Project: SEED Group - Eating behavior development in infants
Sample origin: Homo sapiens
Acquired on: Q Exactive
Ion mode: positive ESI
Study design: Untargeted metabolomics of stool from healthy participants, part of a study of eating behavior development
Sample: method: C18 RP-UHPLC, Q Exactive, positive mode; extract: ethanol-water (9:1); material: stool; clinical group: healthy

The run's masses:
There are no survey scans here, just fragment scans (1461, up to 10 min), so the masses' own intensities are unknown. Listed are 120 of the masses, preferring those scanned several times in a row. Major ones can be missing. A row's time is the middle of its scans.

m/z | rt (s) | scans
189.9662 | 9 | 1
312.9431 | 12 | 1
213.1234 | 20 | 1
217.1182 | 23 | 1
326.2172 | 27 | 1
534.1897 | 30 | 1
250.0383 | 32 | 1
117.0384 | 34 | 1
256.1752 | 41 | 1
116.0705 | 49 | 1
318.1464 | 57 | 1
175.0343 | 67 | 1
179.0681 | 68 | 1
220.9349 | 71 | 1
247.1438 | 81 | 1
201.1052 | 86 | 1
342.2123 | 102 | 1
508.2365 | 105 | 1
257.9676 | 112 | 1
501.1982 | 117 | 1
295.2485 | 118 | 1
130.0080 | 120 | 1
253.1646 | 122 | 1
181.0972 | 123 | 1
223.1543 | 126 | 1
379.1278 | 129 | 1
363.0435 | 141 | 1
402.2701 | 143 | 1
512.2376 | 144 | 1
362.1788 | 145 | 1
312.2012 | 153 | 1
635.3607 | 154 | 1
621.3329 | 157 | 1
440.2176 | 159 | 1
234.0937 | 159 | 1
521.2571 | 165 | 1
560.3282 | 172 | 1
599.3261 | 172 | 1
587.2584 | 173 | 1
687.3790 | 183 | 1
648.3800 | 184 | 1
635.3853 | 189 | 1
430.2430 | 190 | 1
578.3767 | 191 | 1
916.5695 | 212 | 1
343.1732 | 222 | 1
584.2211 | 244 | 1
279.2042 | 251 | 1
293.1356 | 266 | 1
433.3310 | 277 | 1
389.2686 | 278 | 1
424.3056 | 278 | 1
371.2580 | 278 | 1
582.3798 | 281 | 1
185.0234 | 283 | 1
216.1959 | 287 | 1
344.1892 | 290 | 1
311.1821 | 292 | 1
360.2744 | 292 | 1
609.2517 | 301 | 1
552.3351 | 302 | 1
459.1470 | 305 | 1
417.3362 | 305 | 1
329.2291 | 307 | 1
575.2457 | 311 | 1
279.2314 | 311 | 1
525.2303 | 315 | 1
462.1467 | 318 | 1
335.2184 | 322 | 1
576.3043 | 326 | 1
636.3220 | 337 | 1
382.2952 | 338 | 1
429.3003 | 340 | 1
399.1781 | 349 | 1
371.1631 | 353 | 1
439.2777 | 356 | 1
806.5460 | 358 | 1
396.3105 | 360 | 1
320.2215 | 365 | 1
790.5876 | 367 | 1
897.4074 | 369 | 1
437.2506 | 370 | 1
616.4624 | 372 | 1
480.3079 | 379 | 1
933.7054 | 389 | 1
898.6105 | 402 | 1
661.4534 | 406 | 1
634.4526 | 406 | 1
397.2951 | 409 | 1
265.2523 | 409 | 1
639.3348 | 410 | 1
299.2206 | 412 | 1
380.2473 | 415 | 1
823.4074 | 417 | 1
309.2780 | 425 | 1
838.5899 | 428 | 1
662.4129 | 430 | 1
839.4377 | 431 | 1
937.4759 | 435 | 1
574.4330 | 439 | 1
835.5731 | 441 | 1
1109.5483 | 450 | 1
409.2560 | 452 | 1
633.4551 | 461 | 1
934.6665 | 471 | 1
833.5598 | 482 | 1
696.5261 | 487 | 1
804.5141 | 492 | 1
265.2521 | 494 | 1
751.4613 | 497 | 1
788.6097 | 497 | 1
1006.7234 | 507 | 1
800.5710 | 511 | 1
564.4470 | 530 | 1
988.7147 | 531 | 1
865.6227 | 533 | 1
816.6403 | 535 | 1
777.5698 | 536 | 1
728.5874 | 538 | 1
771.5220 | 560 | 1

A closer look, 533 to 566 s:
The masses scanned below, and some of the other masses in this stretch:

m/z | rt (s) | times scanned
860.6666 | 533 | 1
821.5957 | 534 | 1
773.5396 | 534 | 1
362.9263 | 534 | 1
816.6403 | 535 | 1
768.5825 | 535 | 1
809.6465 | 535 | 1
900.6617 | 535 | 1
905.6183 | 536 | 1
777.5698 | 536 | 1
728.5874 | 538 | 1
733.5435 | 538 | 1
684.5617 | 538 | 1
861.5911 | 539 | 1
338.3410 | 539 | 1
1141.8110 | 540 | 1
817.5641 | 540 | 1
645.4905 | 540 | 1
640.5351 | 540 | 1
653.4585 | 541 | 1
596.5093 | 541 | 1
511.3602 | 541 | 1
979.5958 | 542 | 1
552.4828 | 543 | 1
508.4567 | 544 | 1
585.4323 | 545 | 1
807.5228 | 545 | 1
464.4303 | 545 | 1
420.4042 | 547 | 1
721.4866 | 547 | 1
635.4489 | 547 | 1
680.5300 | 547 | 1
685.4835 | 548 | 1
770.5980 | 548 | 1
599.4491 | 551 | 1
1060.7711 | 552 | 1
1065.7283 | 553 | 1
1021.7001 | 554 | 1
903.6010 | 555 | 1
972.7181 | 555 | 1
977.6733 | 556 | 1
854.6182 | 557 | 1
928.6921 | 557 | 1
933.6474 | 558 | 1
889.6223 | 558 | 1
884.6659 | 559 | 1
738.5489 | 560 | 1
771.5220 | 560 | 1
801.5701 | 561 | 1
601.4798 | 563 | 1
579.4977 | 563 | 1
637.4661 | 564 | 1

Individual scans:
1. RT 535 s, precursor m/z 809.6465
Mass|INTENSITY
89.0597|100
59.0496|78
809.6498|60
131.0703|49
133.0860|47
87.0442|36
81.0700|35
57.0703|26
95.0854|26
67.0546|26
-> Low-mass fragments fit 131.0703 C6H11O3+, 95.0854 C7H11+, 89.0597 C4H9O2+, 87.0442 C4H7O2+, 81.0700 C6H9+, 67.0546 C5H7+, 59.0496 C3H7O+, 57.0703 C4H9+. Commonly read as 89.0597 (polyethylene glycol unit), though other structures fit. Formula: undetermined. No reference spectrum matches.

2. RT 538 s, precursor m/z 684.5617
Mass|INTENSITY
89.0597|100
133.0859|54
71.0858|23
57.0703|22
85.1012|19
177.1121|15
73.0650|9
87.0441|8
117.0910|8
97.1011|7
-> [M+NH4]+ of C36H74O10; a weak lead is CCCCCCCCCCCCCCCCCCOCCOCCOCCOCCOCCOCCOCCOCCOCCO or something close to it. Confidence 0.55.
Peak formulas, by exact mass: m/z 57.0703 C4H9+ | m/z 71.0858 C5H11+ | m/z 73.0650 C4H9O+ | m/z 85.1012 C6H13+ | m/z 87.0441 C4H7O2+ | m/z 97.1011 C7H13+ | m/z 117.0910 C6H13O2+

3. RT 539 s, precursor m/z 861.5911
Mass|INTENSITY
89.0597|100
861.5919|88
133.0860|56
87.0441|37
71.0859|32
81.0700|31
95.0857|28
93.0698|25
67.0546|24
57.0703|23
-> Best ion formula, uncertain: C44H86NaO14+. A better scan would help confirm this. Confidence 0.67.
Structure candidates for C44H86O14 [M+Na]+, most likely first: CCCCCCCCCCCC(=O)OCCOCCOCCOCCOCCOCCOCCOCCOCCOCCOCCOC(=O)CCCCCCCCC 24% | not listed 76%
Peak formulas, by exact mass: m/z 57.0703 C4H9+ | m/z 67.0546 C5H7+ | m/z 71.0859 C5H11+ | m/z 81.0700 C6H9+ | m/z 87.0441 C4H7O2+ | m/z 89.0597 C4H9O2+ | m/z 93.0698 C7H9+ | m/z 95.0857 C7H11+ | m/z 861.5919 precursor

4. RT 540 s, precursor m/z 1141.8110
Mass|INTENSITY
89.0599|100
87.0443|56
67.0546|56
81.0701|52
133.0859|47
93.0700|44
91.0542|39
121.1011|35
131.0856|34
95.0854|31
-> Low-mass fragments fit 131.0856 C10H11+, 95.0854 C7H11+, 93.0700 C7H9+, 91.0542 C7H7+, 89.0599 C4H9O2+, 87.0443 C4H7O2+, 81.0701 C6H9+, 67.0546 C5H7+. Commonly read as 91.0542 (benzyl or tropylium), 89.0599 (polyethylene glycol unit), though other structures fit. Formula: undetermined. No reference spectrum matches.

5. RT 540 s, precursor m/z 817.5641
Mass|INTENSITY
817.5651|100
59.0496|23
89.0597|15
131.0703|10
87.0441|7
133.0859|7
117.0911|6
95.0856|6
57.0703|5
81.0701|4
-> [M+Na]+ of C42H82O13; a weak lead is CCCCCCCCCCCC(=O)OCCOCCOCCOCCOCCOCCOCCOCCOCCOCCOC(=O)CCCCCCCCC or something close to it. A better scan would help confirm this. Confidence 0.58.
Peak formulas, by exact mass: m/z 57.0703 C4H9+ | m/z 59.0496 C3H7O+ | m/z 81.0701 C6H9+ | m/z 87.0441 C4H7O2+ | m/z 89.0597 C4H9O2+ | m/z 95.0856 C7H11+ | m/z 117.0911 C6H13O2+ | m/z 131.0703 C6H11O3+ | m/z 817.5651 precursor

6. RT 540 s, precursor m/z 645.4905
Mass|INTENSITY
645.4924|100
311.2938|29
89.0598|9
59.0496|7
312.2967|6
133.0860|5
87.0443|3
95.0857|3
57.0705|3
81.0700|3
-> C34H70NaO9+; most likely C34H70O9 as [M+Na]+. No structure assigned. This ion alone may not settle the call. Confidence 0.84.
Peak formulas, by exact mass: m/z 57.0705 C4H9+ | m/z 59.0496 C3H7O+ | m/z 81.0700 C6H9+ | m/z 87.0443 C4H7O2+ | m/z 95.0857 C7H11+ | m/z 311.2938 C20H39O2+ | m/z 645.4924 precursor

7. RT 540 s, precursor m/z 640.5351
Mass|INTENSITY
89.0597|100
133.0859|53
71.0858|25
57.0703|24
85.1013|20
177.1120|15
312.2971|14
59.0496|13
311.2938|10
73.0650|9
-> Elutes with scan 6, and the two masses fit one molecule, C34H70O9, as [M+Na]+ there and [M+NH4]+ here. [M+NH4]+ of C34H70O9; a weak lead is CCCCCCCCCCCCCCCCCCOCCOCCOCCOCCOCCOCCOCCOCCO or something close to it. Confidence 0.60. Likely class: Organooxygen compounds.
Peak formulas, by exact mass: m/z 57.0703 C4H9+ | m/z 59.0496 C3H7O+ | m/z 71.0858 C5H11+ | m/z 73.0650 C4H9O+ | m/z 85.1013 C6H13+ | m/z 311.2938 C20H39O2+

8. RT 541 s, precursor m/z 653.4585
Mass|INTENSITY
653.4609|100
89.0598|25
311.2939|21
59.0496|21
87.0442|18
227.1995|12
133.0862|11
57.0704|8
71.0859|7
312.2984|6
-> Low-mass fragments fit 89.0598 C4H9O2+, 87.0442 C4H7O2+, 71.0859 C5H11+, 59.0496 C3H7O+, 57.0704 C4H9+. Commonly read as 89.0598 (polyethylene glycol unit), though other structures fit. Formula: undetermined. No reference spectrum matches.

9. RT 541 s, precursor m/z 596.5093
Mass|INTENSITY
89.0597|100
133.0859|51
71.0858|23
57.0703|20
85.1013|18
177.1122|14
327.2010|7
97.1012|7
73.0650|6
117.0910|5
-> [M+NH4]+ of C32H66O8; a weak lead is CCCCCCCCCCCCCCCCCCOCCOCCOCCOCCOCCOCCOCCO or something close to it. Confidence 0.51. Likely class: Organooxygen compounds.
Peak formulas, by exact mass: m/z 57.0703 C4H9+ | m/z 71.0858 C5H11+ | m/z 73.0650 C4H9O+ | m/z 85.1013 C6H13+ | m/z 97.1012 C7H13+ | m/z 117.0910 C6H13O2+ | m/z 327.2010 C14H31O8+

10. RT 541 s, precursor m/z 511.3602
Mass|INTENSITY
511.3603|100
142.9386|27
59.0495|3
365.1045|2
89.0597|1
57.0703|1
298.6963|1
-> Best ion formula, uncertain: C27H52NaO7+. This ion alone may not settle the call.

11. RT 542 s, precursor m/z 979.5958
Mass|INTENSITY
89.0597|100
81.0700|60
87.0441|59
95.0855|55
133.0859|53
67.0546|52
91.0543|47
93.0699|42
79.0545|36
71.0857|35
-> Low-mass fragments fit 95.0855 C7H11+, 93.0699 C7H9+, 91.0543 C7H7+, 89.0597 C4H9O2+, 87.0441 C4H7O2+, 81.0700 C6H9+, 79.0545 C6H7+, 71.0857 C5H11+, 67.0546 C5H7+. Commonly read as 91.0543 (benzyl or tropylium), 89.0597 (polyethylene glycol unit), though other structures fit. Formula: undetermined. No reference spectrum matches. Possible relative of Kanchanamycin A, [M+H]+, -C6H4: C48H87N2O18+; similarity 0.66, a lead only.

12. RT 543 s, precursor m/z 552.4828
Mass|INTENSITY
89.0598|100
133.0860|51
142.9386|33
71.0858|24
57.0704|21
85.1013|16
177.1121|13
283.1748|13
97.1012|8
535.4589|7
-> [M+NH4]+ of C30H62O7; a weak lead is CCCCCCCCCCCCCCCCCCOCCOCCOCCOCCOCCOCCO or something close to it. Confidence 0.66. Likely class: Organooxygen compounds.
Peak formulas, by exact mass: m/z 57.0704 C4H9+ | m/z 71.0858 C5H11+ | m/z 85.1013 C6H13+ | m/z 97.1012 C7H13+ | m/z 283.1748 C12H27O7+ | m/z 535.4589 C30H63O7+ loss of NH3

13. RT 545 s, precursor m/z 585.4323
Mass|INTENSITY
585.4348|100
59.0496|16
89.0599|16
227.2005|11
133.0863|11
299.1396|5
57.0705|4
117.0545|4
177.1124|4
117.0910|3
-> C31H62NaO8+; most likely C31H62O8 as [M+Na]+. No structure assigned. A better scan would help confirm this. Confidence 0.90.
Structure candidates for C31H62O8 [M+Na]+, most likely first: CCCCCCCCCCCC(=O)OCCOCCOCCOCCOCCOCCOCCCCCCC 39% | not listed 61%
Peak formulas, by exact mass: m/z 57.0705 C4H9+ | m/z 59.0496 C3H7O+ | m/z 117.0545 C5H9O3+ | m/z 117.0910 C6H13O2+ | m/z 227.2005 C14H27O2+ | m/z 585.4348 precursor

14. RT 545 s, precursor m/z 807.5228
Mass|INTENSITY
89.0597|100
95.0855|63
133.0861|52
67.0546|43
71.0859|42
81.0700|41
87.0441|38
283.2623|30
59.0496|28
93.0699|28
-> Low-mass fragments fit 95.0855 C7H11+, 93.0699 C7H9+, 89.0597 C4H9O2+, 87.0441 C4H7O2+, 81.0700 C6H9+, 71.0859 C5H11+, 67.0546 C5H7+, 59.0496 C3H7O+. Commonly read as 89.0597 (polyethylene glycol unit), though other structures fit. Formula: undetermined. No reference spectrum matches.

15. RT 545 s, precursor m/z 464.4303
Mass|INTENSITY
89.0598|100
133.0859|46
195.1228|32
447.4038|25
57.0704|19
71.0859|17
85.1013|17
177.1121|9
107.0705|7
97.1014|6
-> [M+NH4]+ of C26H54O5; a weak lead is 2-[2-[2-(2-octadecoxyethoxy)ethoxy]ethoxy]ethanol, CCCCCCCCCCCCCCCCCCOCCOCCOCCOCCO or something close to it. Confidence 0.68. Likely class: Organooxygen compounds.
Peak formulas, by exact mass: m/z 57.0704 C4H9+ | m/z 71.0859 C5H11+ | m/z 85.1013 C6H13+ | m/z 97.1014 C7H13+ | m/z 107.0705 C4H11O3+ | m/z 195.1228 C8H19O5+ | m/z 447.4038 C26H55O5+ loss of NH3

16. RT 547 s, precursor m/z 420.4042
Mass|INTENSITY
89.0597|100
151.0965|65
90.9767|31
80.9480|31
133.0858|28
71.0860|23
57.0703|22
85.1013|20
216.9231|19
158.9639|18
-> [M+NH4]+ of C24H50O4; a weak lead is 2-[2-(2-octadecoxyethoxy)ethoxy]ethanol, CCCCCCCCCCCCCCCCCCOCCOCCOCCO or something close to it. Confidence 0.61. Likely class: Organooxygen compounds.
Peak formulas, by exact mass: m/z 57.0703 C4H9+ | m/z 71.0860 C5H11+ | m/z 85.1013 C6H13+ | m/z 151.0965 C6H15O4+

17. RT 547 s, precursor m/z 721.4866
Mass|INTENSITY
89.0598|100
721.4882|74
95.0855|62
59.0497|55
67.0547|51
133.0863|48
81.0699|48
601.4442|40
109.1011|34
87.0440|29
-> C39H70NaO10+; most likely C39H70O10 as [M+Na]+. No structure assigned. A better scan would help confirm this. Confidence 0.80.
Peak formulas, by exact mass: m/z 59.0497 C3H7O+ | m/z 67.0547 C5H7+ | m/z 81.0699 C6H9+ | m/z 87.0440 C4H7O2+ | m/z 95.0855 C7H11+ | m/z 109.1011 C8H13+ | m/z 721.4882 precursor

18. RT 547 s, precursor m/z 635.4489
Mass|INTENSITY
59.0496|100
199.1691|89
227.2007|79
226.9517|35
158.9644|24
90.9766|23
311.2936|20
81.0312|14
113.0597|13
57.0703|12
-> Best ion formula, uncertain: C35H64NaO8+. A better scan would help confirm this. Confidence 0.70.
Peak formulas, by exact mass: m/z 57.0703 C4H9+ | m/z 59.0496 C3H7O+ | m/z 81.0312 C3H6NaO+ | m/z 113.0597 C6H9O2+ | m/z 199.1691 C12H23O2+ | m/z 227.2007 C14H27O2+ | m/z 311.2936 C20H39O2+

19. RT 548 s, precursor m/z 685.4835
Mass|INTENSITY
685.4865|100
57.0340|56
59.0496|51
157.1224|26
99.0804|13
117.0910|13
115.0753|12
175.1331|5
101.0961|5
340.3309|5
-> C36H70NaO10+; most likely C36H70O10 as [M+Na]+. No structure assigned. This ion alone may not settle the call. Confidence 0.86.
Peak formulas, by exact mass: m/z 57.0340 C3H5O+ | m/z 59.0496 C3H7O+ | m/z 99.0804 C6H11O+ | m/z 101.0961 C6H13O+ | m/z 115.0753 C6H11O2+ | m/z 117.0910 C6H13O2+ | m/z 157.1224 C9H17O2+ | m/z 175.1331 C9H19O3+ | m/z 685.4865 precursor

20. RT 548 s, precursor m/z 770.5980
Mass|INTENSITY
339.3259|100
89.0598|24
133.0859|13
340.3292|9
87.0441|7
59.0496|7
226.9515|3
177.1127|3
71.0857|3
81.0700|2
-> C40H84NO12+; most likely C40H80O12 as [M+NH4]+. No structure assigned. Confidence 0.84.
Structure candidates for C40H80O12 [M+NH4]+, most likely first: CCCCCCCCCCCCCCCCCCCC(=O)OCCOCCOCCOCCOCCOCCOCCOCCOCCOCCO (in silico) 14% | CCCCCCCCC=CCCCCCCCCOCCOCCOCCOCCOCCOCCOCCOCCOCCOCCOCCO (in silico) 3% | not listed 83%
Peak formulas, by exact mass: m/z 59.0496 C3H7O+ | m/z 87.0441 C4H7O2+ | m/z 89.0598 C4H9O2+ | m/z 339.3259 C22H43O2+

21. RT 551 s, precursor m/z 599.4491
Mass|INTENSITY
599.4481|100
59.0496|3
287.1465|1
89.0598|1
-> Best ion formula, uncertain: C32H64NaO8+. A better scan would help confirm this. Confidence 0.70.
Peak formulas, by exact mass: m/z 59.0496 C3H7O+ | m/z 287.1465 C12H24NaO6+ | m/z 599.4481 precursor

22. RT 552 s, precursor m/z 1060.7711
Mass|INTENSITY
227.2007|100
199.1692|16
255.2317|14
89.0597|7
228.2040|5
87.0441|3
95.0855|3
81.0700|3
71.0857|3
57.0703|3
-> C54H110NO18+; most likely C54H106O18 as [M+NH4]+. No structure assigned. Confidence 0.75.
Structure candidates for C54H106O18 [M+NH4]+, most likely first: CCCCCCCCCCCC(=O)OCCOCCOCCOCCOCCOCCOCCOCCOCCOCCOCCOCCOCCOCCOCCOC(=O)CCCCCCCCCCC (in silico) 12% | CCCCCCCCCCCCCC(=O)OCCOCCOCCOCCOCCOCCOCCOCCOCCOCCOCCOCCOCCOCCOCCOC(=O)CCCCCCCCC (in silico) 5% | not listed 83%
Peak formulas, by exact mass: m/z 89.0597 C4H9O2+ | m/z 199.1692 C12H23O2+ | m/z 227.2007 C14H27O2+ | m/z 255.2317 C16H31O2+

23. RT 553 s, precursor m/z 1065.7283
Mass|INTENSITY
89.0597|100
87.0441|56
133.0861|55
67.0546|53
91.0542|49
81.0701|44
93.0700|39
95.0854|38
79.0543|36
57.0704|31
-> Elutes with scan 22, and together they fit one molecule, C54H106O18, as [M+NH4]+ there and [M+Na]+ here. So this ion is probably C54H106NaO18+.
Peak formulas, by exact mass: m/z 57.0704 C4H9+ | m/z 67.0546 C5H7+ | m/z 79.0543 C6H7+ | m/z 81.0701 C6H9+ | m/z 87.0441 C4H7O2+ | m/z 89.0597 C4H9O2+ | m/z 91.0542 C7H7+ | m/z 93.0700 C7H9+ | m/z 95.0854 C7H11+

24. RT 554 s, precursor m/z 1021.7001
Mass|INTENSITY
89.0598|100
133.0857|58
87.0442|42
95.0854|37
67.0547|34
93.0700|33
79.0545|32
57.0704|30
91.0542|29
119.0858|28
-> Low-mass fragments fit 119.0858 C9H11+, 95.0854 C7H11+, 93.0700 C7H9+, 91.0542 C7H7+, 89.0598 C4H9O2+, 87.0442 C4H7O2+, 79.0545 C6H7+, 67.0547 C5H7+, 57.0704 C4H9+. Commonly read as 91.0542 (benzyl or tropylium), 89.0598 (polyethylene glycol unit), though other structures fit. Formula: undetermined. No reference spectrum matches.

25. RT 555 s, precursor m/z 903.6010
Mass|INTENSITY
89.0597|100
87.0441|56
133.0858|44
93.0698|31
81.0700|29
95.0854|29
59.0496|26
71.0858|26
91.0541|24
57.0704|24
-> Low-mass fragments fit 95.0854 C7H11+, 93.0698 C7H9+, 91.0541 C7H7+, 89.0597 C4H9O2+, 87.0441 C4H7O2+, 81.0700 C6H9+, 71.0858 C5H11+, 59.0496 C3H7O+, 57.0704 C4H9+. Commonly read as 91.0541 (benzyl or tropylium), 89.0597 (polyethylene glycol unit), though other structures fit. Formula: undetermined. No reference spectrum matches.

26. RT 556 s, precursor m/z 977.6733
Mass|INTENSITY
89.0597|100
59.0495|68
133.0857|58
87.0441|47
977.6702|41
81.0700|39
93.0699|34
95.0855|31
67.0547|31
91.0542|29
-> C50H98NaO16+; most likely C50H98O16 as [M+Na]+. No structure assigned. Confidence 0.87. Likely class: Glycerolipids. This ion alone may not settle the call.
Peak formulas, by exact mass: m/z 59.0495 C3H7O+ | m/z 67.0547 C5H7+ | m/z 81.0700 C6H9+ | m/z 87.0441 C4H7O2+ | m/z 89.0597 C4H9O2+ | m/z 91.0542 C7H7+ | m/z 93.0699 C7H9+ | m/z 95.0855 C7H11+ | m/z 977.6702 precursor

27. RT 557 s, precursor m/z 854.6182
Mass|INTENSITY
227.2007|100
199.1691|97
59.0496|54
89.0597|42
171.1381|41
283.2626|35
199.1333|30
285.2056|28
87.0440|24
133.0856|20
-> Low-mass fragments fit 171.1381 C10H19O2+, 89.0597 C4H9O2+, 87.0440 C4H7O2+, 59.0496 C3H7O+. Commonly read as 89.0597 (polyethylene glycol unit), though other structures fit. Formula: undetermined. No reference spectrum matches.

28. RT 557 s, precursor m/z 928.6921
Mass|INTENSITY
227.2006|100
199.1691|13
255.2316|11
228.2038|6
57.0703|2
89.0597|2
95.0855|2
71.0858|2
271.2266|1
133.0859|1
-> [M+NH4]+ of C48H94O15; a weak lead is CCCCCCCCCCCC(=O)OCCOCCOCCOCCOCCOCCOCCOCCOCCOCCOCCOCCOC(=O)CCCCCCCCCCC or something close to it. Confidence 0.54. Likely class: Glycerolipids.
Peak formulas, by exact mass: m/z 199.1691 C12H23O2+ | m/z 227.2006 C14H27O2+ | m/z 255.2316 C16H31O2+

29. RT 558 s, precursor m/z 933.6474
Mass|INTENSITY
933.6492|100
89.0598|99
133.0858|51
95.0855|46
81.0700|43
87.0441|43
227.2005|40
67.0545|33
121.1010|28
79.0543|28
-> Comes out with scan 28, and the two masses fit one molecule, C48H94O15, as [M+NH4]+ there and [M+Na]+ here. [M+Na]+ of C48H94O15; a weak lead is CCCCCCCCCCCC(=O)OCCOCCOCCOCCOCCOCCOCCOCCOCCOCCOCCOCCOC(=O)CCCCCCCCCCC or something close to it. A better scan would help confirm this. Confidence 0.61.
Peak formulas, by exact mass: m/z 67.0545 C5H7+ | m/z 79.0543 C6H7+ | m/z 81.0700 C6H9+ | m/z 87.0441 C4H7O2+ | m/z 89.0598 C4H9O2+ | m/z 95.0855 C7H11+ | m/z 227.2005 C14H27O2+ | m/z 933.6492 precursor

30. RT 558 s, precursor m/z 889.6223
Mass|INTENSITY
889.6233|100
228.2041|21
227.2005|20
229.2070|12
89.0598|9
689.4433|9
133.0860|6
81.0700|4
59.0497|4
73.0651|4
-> Best ion formula, uncertain: C46H90NaO14+. Confidence 0.81.
Peak formulas, by exact mass: m/z 59.0497 C3H7O+ | m/z 73.0651 C4H9O+ | m/z 81.0700 C6H9+ | m/z 89.0598 C4H9O2+ | m/z 227.2005 C14H27O2+ | m/z 689.4433 C34H66NaO12+ | m/z 889.6233 precursor

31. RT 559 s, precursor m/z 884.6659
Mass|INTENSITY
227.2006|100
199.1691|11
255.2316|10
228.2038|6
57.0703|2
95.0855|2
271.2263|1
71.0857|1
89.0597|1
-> C46H94NO14+; most likely C46H90O14 as [M+NH4]+. No structure assigned. Confidence 0.95.
Peak formulas, by exact mass: m/z 199.1691 C12H23O2+ | m/z 227.2006 C14H27O2+ | m/z 255.2316 C16H31O2+

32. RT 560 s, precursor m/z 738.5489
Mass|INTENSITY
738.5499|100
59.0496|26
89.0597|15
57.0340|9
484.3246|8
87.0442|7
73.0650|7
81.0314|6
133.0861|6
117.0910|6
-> A weak lead: HexCer 34:1;O3, C40H77NO9, [M+Na]+. This ion alone may not settle the call. Confidence 0.63.
Peak formulas, by exact mass: m/z 57.0340 C3H5O+ | m/z 59.0496 C3H7O+ | m/z 73.0650 C4H9O+ | m/z 81.0314 C3H6NaO+ | m/z 87.0442 C4H7O2+ | m/z 117.0910 C6H13O2+ | m/z 738.5499 precursor

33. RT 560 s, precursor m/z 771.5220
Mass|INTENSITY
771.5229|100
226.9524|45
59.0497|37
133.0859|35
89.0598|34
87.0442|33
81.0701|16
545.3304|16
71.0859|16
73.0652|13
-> Low-mass fragments fit 89.0598 C4H9O2+, 87.0442 C4H7O2+, 81.0701 C6H9+, 73.0652 C4H9O+, 71.0859 C5H11+, 59.0497 C3H7O+. Commonly read as 89.0598 (polyethylene glycol unit), though other structures fit. Formula: undetermined. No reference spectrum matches.

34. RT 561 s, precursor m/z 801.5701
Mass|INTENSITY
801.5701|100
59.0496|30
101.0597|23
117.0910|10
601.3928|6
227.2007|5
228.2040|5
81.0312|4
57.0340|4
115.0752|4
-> [M+Na]+ of C42H82O12; a weak lead is CCCCCCCCCCCC(=O)OCCOCCOCCOCCOCCOCCOCCOCCOCCOC(=O)CCCCCCCCCCC or something close to it. This ion alone may not settle the call. Confidence 0.51.
Peak formulas, by exact mass: m/z 57.0340 C3H5O+ | m/z 59.0496 C3H7O+ | m/z 81.0312 C3H6NaO+ | m/z 101.0597 C5H9O2+ | m/z 115.0752 C6H11O2+ | m/z 117.0910 C6H13O2+ | m/z 227.2007 C14H27O2+ | m/z 601.3928 C30H58NaO10+ | m/z 801.5701 precursor

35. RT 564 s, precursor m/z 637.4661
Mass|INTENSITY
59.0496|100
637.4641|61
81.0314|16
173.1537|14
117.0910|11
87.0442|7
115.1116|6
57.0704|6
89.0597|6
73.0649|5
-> Low-mass fragments fit 173.1537 C10H21O2+, 117.0910 C6H13O2+, 89.0597 C4H9O2+, 87.0442 C4H7O2+, 73.0649 C4H9O+, 59.0496 C3H7O+, 57.0704 C4H9+. Tentative formulas, best first: C35H66NaO8+, score 0.09. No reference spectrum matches.

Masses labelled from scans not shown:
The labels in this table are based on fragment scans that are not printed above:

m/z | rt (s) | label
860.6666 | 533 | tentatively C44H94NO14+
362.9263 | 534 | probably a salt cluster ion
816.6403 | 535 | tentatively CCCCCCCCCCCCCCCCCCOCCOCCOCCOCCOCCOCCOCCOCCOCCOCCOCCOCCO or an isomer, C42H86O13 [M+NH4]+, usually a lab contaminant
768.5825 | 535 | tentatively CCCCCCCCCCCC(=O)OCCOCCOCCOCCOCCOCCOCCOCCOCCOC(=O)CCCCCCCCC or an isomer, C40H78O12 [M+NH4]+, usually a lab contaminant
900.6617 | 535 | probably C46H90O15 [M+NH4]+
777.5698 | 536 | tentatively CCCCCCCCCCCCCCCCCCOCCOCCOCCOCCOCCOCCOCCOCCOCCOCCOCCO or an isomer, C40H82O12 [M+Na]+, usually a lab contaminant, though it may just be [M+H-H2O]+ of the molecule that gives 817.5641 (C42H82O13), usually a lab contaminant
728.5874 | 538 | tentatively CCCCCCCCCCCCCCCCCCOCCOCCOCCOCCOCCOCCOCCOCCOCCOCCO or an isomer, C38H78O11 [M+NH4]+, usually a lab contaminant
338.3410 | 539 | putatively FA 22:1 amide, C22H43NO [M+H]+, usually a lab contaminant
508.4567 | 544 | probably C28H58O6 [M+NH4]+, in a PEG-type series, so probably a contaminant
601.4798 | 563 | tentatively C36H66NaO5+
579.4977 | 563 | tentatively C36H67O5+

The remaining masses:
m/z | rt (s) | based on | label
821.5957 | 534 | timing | probably [M+Na]+ of the molecule that gives 816.6403 (C42H86O13), usually a lab contaminant
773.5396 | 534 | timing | probably [M+Na]+ of the molecule that gives 768.5825 (C40H78O12), usually a lab contaminant
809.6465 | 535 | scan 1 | unknown
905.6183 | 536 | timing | probably [M+Na]+ of the molecule that gives 900.6617 (C46H90O15)
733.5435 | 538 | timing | probably [M+Na]+ of the molecule that gives 728.5874 (C38H78O11), usually a lab contaminant
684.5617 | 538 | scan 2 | tentatively CCCCCCCCCCCCCCCCCCOCCOCCOCCOCCOCCOCCOCCOCCOCCO or an isomer, C36H74O10 [M+NH4]+, usually a lab contaminant
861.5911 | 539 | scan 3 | tentatively C44H86NaO14+
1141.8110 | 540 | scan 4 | unknown
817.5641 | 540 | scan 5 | tentatively CCCCCCCCCCCC(=O)OCCOCCOCCOCCOCCOCCOCCOCCOCCOCCOC(=O)CCCCCCCCC or an isomer, C42H82O13 [M+Na]+, usually a lab contaminant
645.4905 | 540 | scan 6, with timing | probably [M+Na]+ of the molecule that gives 640.5351 (tentatively CCCCCCCCCCCCCCCCCCOCCOCCOCCOCCOCCOCCOCCOCCO or an isomer), usually a lab contaminant
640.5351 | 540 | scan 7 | tentatively CCCCCCCCCCCCCCCCCCOCCOCCOCCOCCOCCOCCOCCOCCO or an isomer, C34H70O9 [M+NH4]+, usually a lab contaminant
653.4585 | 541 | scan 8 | unknown
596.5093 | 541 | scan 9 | tentatively CCCCCCCCCCCCCCCCCCOCCOCCOCCOCCOCCOCCOCCO or an isomer, C32H66O8 [M+NH4]+, usually a lab contaminant
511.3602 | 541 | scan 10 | tentatively C27H52NaO7+
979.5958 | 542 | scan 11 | unknown
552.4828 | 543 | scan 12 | tentatively CCCCCCCCCCCCCCCCCCOCCOCCOCCOCCOCCOCCO or an isomer, C30H62O7 [M+NH4]+, usually a lab contaminant
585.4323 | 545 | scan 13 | probably C31H62O8 [M+Na]+
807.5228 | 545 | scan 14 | unknown
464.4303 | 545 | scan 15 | tentatively 2-[2-[2-(2-octadecoxyethoxy)ethoxy]ethoxy]ethanol or an isomer, C26H54O5 [M+NH4]+, usually a lab contaminant
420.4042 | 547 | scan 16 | tentatively 2-[2-(2-octadecoxyethoxy)ethoxy]ethanol or an isomer, C24H50O4 [M+NH4]+, usually a lab contaminant
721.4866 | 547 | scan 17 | probably C39H70O10 [M+Na]+
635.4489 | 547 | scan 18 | tentatively C35H64NaO8+
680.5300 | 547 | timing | probably [M+NH4]+ of the molecule that gives 685.4835 (C36H70O10)
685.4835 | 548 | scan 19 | probably C36H70O10 [M+Na]+
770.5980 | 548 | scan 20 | probably C40H80O12 [M+NH4]+
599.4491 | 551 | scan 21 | tentatively C32H64NaO8+
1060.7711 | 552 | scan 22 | probably C54H106O18 [M+NH4]+
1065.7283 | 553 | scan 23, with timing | probably [M+Na]+ of the molecule that gives 1060.7711 (C54H106O18)
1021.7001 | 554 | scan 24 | unknown
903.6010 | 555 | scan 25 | unknown
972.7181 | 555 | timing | probably [M+NH4]+ of the molecule that gives 977.6733 (C50H98O16)
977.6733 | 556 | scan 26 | probably C50H98O16 [M+Na]+
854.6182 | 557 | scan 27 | unknown
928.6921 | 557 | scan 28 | tentatively CCCCCCCCCCCC(=O)OCCOCCOCCOCCOCCOCCOCCOCCOCCOCCOCCOCCOC(=O)CCCCCCCCCCC or an isomer, C48H94O15 [M+NH4]+, usually a lab contaminant
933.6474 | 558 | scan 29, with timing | probably [M+Na]+ of the molecule that gives 928.6921 (C48H94O15), usually a lab contaminant
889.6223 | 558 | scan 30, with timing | probably [M+Na]+ of the molecule that gives 884.6659 (C46H90O14)
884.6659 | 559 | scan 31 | probably C46H90O14 [M+NH4]+
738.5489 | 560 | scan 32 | tentatively HexCer 34:1;O3, C40H77NO9 [M+Na]+
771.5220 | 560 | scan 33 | unknown
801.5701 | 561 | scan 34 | tentatively CCCCCCCCCCCC(=O)OCCOCCOCCOCCOCCOCCOCCOCCOCCOC(=O)CCCCCCCCCCC or an isomer, C42H82O12 [M+Na]+, usually a lab contaminant
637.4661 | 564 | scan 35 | unknown

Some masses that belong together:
- At 535 s, 2 masses probably come from one molecule, tentatively CCCCCCCCCCCCCCCCCCOCCOCCOCCOCCOCCOCCOCCOCCOCCOCCOCCOCCO or an isomer (C42H86O13), usually a lab contaminant: 816.6403 [M+NH4]+ and 821.5957 [M+Na]+.
- At 535 s, 2 masses probably come from one molecule, tentatively CCCCCCCCCCCC(=O)OCCOCCOCCOCCOCCOCCOCCOCCOCCOC(=O)CCCCCCCCC or an isomer (C40H78O12), usually a lab contaminant: 768.5825 [M+NH4]+ and 773.5396 [M+Na]+.
- At 535 s, 2 masses probably come from one molecule, C46H90O15: 900.6617 [M+NH4]+ and 905.6183 [M+Na]+.
- At 538 s, 2 masses probably come from one molecule, tentatively CCCCCCCCCCCCCCCCCCOCCOCCOCCOCCOCCOCCOCCOCCOCCOCCO or an isomer (C38H78O11), usually a lab contaminant: 728.5874 [M+NH4]+ and 733.5435 [M+Na]+.
- At 540 s, 2 masses probably come from one molecule, tentatively CCCCCCCCCCCCCCCCCCOCCOCCOCCOCCOCCOCCOCCOCCO or an isomer (C34H70O9), usually a lab contaminant: 640.5351 [M+NH4]+ and 645.4905 [M+Na]+.
- At 548 s, 2 masses probably come from one molecule, C36H70O10: 685.4835 [M+Na]+ and 680.5300 [M+NH4]+.
- At 552 s, 2 masses probably come from one molecule, C54H106O18: 1060.7711 [M+NH4]+ and 1065.7283 [M+Na]+.
- At 556 s, 2 masses probably come from one molecule, C50H98O16: 977.6733 [M+Na]+ and 972.7181 [M+NH4]+.
- At 557 s, 2 masses probably come from one molecule, tentatively CCCCCCCCCCCC(=O)OCCOCCOCCOCCOCCOCCOCCOCCOCCOCCOCCOCCOC(=O)CCCCCCCCCCC or an isomer (C48H94O15), usually a lab contaminant: 928.6921 [M+NH4]+ and 933.6474 [M+Na]+.
- At 559 s, 2 masses probably come from one molecule, C46H90O14: 884.6659 [M+NH4]+ and 889.6223 [M+Na]+.